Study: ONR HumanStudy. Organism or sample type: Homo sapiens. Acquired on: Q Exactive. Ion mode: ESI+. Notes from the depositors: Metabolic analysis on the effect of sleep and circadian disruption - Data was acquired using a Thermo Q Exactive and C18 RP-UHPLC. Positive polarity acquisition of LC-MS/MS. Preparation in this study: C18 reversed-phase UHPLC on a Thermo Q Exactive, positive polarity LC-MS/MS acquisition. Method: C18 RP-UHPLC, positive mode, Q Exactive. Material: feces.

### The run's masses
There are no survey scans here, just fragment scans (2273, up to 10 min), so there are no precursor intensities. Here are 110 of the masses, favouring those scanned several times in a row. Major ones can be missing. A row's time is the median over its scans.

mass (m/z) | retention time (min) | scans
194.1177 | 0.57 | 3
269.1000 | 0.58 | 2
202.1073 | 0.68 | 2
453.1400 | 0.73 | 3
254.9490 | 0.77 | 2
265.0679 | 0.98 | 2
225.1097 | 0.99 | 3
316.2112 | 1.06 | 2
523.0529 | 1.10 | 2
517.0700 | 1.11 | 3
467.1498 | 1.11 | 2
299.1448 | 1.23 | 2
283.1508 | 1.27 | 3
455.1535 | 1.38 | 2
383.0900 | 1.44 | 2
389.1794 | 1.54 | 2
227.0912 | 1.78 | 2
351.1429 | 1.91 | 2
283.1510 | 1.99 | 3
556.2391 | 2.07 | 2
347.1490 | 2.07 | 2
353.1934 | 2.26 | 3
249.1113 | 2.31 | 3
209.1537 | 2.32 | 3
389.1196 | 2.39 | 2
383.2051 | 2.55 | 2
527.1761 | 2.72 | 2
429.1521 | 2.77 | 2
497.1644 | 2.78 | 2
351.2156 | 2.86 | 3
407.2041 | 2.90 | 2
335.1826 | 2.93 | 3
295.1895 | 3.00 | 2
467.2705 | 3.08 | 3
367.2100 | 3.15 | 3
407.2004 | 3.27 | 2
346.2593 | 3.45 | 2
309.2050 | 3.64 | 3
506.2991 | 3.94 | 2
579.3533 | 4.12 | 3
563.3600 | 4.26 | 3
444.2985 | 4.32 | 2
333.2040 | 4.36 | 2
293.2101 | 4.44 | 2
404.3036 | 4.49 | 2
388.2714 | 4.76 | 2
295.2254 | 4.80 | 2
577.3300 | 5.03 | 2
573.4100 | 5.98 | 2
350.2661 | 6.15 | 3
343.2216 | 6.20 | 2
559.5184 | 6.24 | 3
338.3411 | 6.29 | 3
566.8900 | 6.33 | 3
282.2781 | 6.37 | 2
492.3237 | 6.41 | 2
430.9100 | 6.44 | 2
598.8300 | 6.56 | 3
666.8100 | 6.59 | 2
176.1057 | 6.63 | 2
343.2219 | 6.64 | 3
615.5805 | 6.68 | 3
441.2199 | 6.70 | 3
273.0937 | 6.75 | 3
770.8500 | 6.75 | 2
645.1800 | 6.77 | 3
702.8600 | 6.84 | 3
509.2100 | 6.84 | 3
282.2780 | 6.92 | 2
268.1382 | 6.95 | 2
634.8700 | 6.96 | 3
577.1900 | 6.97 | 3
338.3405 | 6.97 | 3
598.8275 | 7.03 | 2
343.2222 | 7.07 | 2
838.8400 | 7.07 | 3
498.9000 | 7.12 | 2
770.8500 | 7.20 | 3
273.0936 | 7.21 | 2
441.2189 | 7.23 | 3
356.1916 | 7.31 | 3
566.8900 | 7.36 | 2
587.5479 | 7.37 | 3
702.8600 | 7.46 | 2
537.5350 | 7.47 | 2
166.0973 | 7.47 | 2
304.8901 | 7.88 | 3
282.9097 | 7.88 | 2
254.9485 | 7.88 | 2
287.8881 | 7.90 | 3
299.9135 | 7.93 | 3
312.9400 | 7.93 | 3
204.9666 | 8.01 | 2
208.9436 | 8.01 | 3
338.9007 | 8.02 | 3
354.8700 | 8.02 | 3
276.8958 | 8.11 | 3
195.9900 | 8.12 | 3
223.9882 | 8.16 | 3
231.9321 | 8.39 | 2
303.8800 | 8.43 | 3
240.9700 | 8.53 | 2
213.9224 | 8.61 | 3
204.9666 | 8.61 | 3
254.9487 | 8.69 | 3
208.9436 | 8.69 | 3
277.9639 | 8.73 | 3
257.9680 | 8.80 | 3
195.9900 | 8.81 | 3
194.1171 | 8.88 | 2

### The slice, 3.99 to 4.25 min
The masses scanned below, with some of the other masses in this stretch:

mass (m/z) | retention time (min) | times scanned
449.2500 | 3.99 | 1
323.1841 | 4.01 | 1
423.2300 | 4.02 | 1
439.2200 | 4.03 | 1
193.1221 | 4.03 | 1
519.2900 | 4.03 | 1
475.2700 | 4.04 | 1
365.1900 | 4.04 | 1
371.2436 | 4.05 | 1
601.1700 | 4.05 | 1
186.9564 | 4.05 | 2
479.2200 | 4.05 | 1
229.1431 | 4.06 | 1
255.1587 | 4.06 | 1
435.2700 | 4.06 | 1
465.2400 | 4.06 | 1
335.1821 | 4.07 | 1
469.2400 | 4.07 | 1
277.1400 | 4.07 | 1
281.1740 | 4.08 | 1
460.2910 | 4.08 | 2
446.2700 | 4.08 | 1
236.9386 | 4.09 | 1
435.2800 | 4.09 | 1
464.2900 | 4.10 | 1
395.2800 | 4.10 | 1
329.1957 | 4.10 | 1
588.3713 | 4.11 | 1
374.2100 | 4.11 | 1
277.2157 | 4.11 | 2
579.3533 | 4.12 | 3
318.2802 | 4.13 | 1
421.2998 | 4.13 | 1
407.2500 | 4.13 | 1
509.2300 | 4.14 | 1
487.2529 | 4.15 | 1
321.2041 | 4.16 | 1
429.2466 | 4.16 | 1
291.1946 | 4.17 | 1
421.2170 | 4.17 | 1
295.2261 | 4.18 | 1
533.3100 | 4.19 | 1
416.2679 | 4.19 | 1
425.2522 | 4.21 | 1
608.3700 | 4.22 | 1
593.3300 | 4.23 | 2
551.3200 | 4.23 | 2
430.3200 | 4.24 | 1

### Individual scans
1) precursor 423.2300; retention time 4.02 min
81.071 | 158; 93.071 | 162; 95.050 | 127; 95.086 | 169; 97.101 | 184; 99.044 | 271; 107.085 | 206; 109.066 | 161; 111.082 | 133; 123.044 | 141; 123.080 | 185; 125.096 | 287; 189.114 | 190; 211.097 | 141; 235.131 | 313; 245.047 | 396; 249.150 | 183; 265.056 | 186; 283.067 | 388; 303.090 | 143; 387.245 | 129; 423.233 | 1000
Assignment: Ion formula probably C25H36KO3+. Another ion of the same compound would help confirm this.

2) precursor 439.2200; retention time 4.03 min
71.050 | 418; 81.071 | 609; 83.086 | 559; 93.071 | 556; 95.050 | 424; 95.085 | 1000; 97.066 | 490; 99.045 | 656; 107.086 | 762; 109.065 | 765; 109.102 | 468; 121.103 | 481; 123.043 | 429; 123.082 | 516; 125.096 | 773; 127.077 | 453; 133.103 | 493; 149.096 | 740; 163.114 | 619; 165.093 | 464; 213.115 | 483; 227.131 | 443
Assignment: Fragments with one fitting formula: 107.086 C8H11+, 99.045 C5H7O2+, 95.085 C7H11+, 83.086 C6H11+, 81.071 C6H9+. No confident formula. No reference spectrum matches.

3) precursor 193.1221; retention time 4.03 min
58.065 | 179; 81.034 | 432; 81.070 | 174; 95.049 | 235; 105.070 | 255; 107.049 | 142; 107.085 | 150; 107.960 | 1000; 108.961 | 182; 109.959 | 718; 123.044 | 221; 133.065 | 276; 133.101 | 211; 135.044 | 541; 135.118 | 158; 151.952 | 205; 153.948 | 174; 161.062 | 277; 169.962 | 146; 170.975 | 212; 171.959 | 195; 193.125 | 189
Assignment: Precursor loses C2H4O2 to 133.101. Composition C12H17O2+; not identified further. Some main peaks are unassigned, so the spectrum may be mixed.

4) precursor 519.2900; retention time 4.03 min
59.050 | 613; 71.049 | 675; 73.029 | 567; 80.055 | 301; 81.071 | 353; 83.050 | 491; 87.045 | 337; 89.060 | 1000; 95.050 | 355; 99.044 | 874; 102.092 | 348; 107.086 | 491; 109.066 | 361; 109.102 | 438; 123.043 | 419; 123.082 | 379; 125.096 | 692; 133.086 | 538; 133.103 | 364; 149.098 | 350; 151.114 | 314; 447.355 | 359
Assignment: Ion formula probably C27H44NaO8+. This scan alone may not settle the call.

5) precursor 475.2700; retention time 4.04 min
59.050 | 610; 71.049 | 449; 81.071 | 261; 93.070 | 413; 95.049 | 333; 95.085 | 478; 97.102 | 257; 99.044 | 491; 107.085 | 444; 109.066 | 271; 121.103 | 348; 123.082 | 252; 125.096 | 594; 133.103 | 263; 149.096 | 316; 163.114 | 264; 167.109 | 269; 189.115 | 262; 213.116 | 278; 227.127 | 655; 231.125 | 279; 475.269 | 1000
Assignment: Fragments with one fitting formula: 121.103 C9H13+, 109.066 C7H9O+, 107.085 C8H11+, 95.085 C7H11+, 59.050 C3H7O+. No confident formula. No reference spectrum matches.

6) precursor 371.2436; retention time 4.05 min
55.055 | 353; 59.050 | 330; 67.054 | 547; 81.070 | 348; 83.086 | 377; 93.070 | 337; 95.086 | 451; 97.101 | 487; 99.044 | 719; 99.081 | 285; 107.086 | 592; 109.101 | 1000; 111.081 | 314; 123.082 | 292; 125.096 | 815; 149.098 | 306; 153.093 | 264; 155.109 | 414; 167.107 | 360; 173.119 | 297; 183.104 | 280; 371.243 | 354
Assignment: Ion formula probably C20H35O6+. Another ion of the same compound would help confirm this.

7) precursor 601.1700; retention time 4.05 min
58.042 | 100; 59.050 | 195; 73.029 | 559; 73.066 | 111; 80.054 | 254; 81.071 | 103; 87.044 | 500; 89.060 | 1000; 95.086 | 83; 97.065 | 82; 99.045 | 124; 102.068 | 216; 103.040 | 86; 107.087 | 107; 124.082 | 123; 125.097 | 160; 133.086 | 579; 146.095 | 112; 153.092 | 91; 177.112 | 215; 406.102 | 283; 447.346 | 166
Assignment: Fragments with one fitting formula: 99.045 C5H7O2+, 89.060 C4H9O2+, 87.044 C4H7O2+, 73.029 C3H5O2+, 59.050 C3H7O+. Possible markers: 89.060 (polyethylene glycol unit). Formula candidates: C33H29O11+ 0.29. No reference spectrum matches.

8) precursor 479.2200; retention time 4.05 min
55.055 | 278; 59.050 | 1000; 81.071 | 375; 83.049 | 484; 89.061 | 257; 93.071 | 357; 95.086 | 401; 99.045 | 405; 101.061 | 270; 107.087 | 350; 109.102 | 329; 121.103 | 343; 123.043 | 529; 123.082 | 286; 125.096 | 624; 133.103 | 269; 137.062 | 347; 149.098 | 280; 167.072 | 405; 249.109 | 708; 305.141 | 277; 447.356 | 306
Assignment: Fragments with one fitting formula: 107.087 C8H11+, 95.086 C7H11+, 93.071 C7H9+, 81.071 C6H9+, 59.050 C3H7O+. No confident formula. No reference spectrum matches.

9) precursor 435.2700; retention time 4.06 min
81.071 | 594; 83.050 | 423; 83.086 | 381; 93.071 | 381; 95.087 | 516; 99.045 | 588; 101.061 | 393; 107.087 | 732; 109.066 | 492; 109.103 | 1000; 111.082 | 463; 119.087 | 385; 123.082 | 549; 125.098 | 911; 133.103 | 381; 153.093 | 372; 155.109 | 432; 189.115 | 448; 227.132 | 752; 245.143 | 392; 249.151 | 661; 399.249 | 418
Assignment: Precursor loses 2 H2O to 399.249. Composition C25H39O6+; not identified further. This scan alone may not settle the call.

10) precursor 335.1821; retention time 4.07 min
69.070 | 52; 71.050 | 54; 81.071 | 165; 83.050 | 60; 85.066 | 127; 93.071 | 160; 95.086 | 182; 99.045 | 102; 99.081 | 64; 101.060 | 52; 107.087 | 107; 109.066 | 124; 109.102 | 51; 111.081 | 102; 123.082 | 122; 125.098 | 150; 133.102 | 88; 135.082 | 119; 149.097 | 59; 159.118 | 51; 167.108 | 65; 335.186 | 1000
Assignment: Ion C17H28NaO5+, likely [M+Na]+ of C17H28O5; structure open. This scan alone may not settle the call.

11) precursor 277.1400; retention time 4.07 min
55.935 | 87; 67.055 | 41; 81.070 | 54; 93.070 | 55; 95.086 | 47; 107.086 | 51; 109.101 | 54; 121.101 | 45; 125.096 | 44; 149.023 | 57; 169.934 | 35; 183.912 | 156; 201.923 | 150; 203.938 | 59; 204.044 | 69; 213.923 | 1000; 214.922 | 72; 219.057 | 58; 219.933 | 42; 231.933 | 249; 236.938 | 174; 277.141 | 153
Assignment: Fragments with one fitting formula: 109.101 C8H13+, 107.086 C8H11+, 93.070 C7H9+, 81.070 C6H9+. No confident formula. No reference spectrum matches.

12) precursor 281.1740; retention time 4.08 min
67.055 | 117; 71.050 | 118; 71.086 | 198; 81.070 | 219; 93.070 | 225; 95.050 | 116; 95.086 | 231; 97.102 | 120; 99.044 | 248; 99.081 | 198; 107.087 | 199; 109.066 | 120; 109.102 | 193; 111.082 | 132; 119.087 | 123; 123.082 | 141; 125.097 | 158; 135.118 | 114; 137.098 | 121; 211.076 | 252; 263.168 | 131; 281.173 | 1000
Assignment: Assigned product ions: 99.044 C5H7O2+, 95.086 C7H11+, 93.070 C7H9+, 81.070 C6H9+. Ion formula probably C16H25O4+.

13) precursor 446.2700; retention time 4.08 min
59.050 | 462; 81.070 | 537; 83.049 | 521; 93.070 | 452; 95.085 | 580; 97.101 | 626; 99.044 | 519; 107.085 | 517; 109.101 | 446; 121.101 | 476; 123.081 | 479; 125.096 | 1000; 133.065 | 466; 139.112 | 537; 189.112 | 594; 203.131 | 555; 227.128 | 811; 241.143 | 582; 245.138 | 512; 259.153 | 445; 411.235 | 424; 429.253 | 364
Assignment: Precursor loses H2O + NH3 to 411.235. Ion formula probably C22H40NO8+. Another ion of the same compound would help confirm this.

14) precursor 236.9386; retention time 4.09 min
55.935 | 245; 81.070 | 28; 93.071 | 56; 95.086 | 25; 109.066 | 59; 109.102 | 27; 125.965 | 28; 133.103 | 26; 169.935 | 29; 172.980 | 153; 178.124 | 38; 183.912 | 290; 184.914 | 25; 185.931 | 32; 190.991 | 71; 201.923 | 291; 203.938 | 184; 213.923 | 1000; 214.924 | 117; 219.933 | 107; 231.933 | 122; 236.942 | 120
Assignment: Reads as inorganic or metal-containing ion.

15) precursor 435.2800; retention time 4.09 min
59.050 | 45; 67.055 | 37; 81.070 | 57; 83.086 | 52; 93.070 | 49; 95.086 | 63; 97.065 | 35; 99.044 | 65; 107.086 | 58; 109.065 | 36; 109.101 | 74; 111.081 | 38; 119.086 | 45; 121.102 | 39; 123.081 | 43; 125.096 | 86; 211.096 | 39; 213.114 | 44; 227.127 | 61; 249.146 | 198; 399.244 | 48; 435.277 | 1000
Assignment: Fragments with one fitting formula: 109.101 C8H13+, 107.086 C8H11+, 95.086 C7H11+, 83.086 C6H11+, 81.070 C6H9+. No confident formula. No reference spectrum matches.

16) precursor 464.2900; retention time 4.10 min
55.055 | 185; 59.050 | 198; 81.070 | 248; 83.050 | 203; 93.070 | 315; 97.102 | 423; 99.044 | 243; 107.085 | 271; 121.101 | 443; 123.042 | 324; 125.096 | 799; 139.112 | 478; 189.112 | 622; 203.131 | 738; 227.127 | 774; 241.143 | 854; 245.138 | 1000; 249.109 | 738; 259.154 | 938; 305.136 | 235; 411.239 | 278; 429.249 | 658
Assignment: Composition C22H42NO9+; not identified further. Class: Glycerolipids.

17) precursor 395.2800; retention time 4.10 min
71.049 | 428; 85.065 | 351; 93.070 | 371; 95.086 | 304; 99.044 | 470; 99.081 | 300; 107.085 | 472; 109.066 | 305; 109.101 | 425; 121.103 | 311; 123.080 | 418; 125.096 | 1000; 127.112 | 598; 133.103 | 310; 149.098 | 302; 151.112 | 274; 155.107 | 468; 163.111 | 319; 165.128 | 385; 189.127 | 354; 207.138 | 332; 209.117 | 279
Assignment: Formula candidates: C23H39O5+ 0.84; C24H35N4O+ 0.16. Under C23H39O5+: fragment formulas: 155.107 C9H15O2+, 127.112 C8H15O+, 107.085 C8H11+, 99.044 C5H7O2+. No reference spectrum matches. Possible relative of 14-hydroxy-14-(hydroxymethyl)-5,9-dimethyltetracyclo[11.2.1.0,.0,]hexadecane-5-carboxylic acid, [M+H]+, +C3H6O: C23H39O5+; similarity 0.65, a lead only.

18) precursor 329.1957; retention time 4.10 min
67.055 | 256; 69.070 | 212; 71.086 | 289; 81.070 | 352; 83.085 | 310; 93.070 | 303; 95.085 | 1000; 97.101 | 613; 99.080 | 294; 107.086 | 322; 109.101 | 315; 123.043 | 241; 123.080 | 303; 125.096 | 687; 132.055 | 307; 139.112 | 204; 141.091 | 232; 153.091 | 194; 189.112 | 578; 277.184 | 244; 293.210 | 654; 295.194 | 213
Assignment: Ion formula probably C17H29O6+. Another ion of the same compound would help confirm this.

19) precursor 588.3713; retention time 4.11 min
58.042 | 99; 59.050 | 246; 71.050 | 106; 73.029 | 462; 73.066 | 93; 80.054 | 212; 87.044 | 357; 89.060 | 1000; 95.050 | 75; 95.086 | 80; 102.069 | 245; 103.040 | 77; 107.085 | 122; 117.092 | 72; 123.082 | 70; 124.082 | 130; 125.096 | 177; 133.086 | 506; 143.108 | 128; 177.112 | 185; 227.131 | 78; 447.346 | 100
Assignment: Ion formula probably C30H54NO10+. This scan alone may not settle the call.

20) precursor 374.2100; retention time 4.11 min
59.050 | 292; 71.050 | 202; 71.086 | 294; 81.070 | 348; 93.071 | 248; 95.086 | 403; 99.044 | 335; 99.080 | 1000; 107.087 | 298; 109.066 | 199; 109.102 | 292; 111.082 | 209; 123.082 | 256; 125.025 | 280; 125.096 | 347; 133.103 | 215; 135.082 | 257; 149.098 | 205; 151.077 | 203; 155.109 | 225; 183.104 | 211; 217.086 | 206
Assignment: Fragments with one fitting formula: 107.087 C8H11+, 95.086 C7H11+, 81.070 C6H9+, 71.086 C5H11+, 59.050 C3H7O+. No confident formula. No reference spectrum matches.

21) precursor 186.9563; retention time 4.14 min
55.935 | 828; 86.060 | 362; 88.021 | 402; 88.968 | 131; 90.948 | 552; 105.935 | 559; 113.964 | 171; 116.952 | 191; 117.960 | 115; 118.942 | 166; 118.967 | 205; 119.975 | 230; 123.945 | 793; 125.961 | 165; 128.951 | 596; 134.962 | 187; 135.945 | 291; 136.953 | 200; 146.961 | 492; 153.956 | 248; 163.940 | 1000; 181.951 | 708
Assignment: Reads as inorganic or metal-containing ion.

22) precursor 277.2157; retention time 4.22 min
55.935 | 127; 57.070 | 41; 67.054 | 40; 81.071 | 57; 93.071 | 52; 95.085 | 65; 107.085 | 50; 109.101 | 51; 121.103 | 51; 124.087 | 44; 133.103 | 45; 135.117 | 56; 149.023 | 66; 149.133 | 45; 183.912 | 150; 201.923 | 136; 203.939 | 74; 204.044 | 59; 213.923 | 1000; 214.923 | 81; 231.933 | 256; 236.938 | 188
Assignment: Assigned ions: 95.085 C7H11+, 81.071 C6H9+. Ion formula probably C18H29O2+. Some main peaks are unassigned, so the spectrum may be mixed.

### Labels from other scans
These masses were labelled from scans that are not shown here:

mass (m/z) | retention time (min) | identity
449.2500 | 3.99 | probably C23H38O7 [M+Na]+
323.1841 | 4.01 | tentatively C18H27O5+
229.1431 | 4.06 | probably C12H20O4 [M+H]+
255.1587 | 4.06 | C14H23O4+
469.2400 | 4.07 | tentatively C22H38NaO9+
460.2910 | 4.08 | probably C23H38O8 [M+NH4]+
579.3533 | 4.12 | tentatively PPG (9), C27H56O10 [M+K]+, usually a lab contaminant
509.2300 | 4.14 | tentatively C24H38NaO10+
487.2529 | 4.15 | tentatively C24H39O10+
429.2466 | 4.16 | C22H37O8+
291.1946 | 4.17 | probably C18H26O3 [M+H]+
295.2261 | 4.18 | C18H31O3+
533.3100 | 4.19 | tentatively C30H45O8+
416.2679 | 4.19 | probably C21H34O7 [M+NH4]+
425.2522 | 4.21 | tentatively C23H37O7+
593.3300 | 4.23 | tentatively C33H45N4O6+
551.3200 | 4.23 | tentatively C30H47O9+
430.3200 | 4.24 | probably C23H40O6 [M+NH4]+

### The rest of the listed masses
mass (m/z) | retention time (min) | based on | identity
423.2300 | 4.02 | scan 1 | tentatively C25H36KO3+
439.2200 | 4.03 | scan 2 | unknown
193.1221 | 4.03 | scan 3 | probably C12H17O2+ (the spectrum may be mixed)
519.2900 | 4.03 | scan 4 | tentatively C27H44NaO8+
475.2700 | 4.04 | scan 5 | unknown
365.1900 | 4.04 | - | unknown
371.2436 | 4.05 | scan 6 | tentatively C20H35O6+
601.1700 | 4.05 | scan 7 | unknown
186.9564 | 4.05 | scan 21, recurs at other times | probably an inorganic or metal-containing ion (perhaps background, or a peak's tail)
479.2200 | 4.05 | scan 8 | unknown
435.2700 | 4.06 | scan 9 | probably C25H39O6+
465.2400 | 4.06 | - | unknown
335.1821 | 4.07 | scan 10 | probably C17H28O5 [M+Na]+
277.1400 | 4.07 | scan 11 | unknown
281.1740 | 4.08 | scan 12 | tentatively C16H25O4+
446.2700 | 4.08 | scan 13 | tentatively C22H40NO8+
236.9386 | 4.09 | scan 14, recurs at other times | probably an inorganic or metal-containing ion (perhaps background, or a peak's tail)
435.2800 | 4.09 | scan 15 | unknown
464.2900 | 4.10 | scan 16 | C22H42NO9+
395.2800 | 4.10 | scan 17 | unknown
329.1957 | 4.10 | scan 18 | tentatively C17H29O6+
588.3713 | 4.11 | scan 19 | tentatively C30H54NO10+
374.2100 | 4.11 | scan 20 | unknown
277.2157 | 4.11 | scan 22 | tentatively C18H29O2+ (the spectrum may be mixed)
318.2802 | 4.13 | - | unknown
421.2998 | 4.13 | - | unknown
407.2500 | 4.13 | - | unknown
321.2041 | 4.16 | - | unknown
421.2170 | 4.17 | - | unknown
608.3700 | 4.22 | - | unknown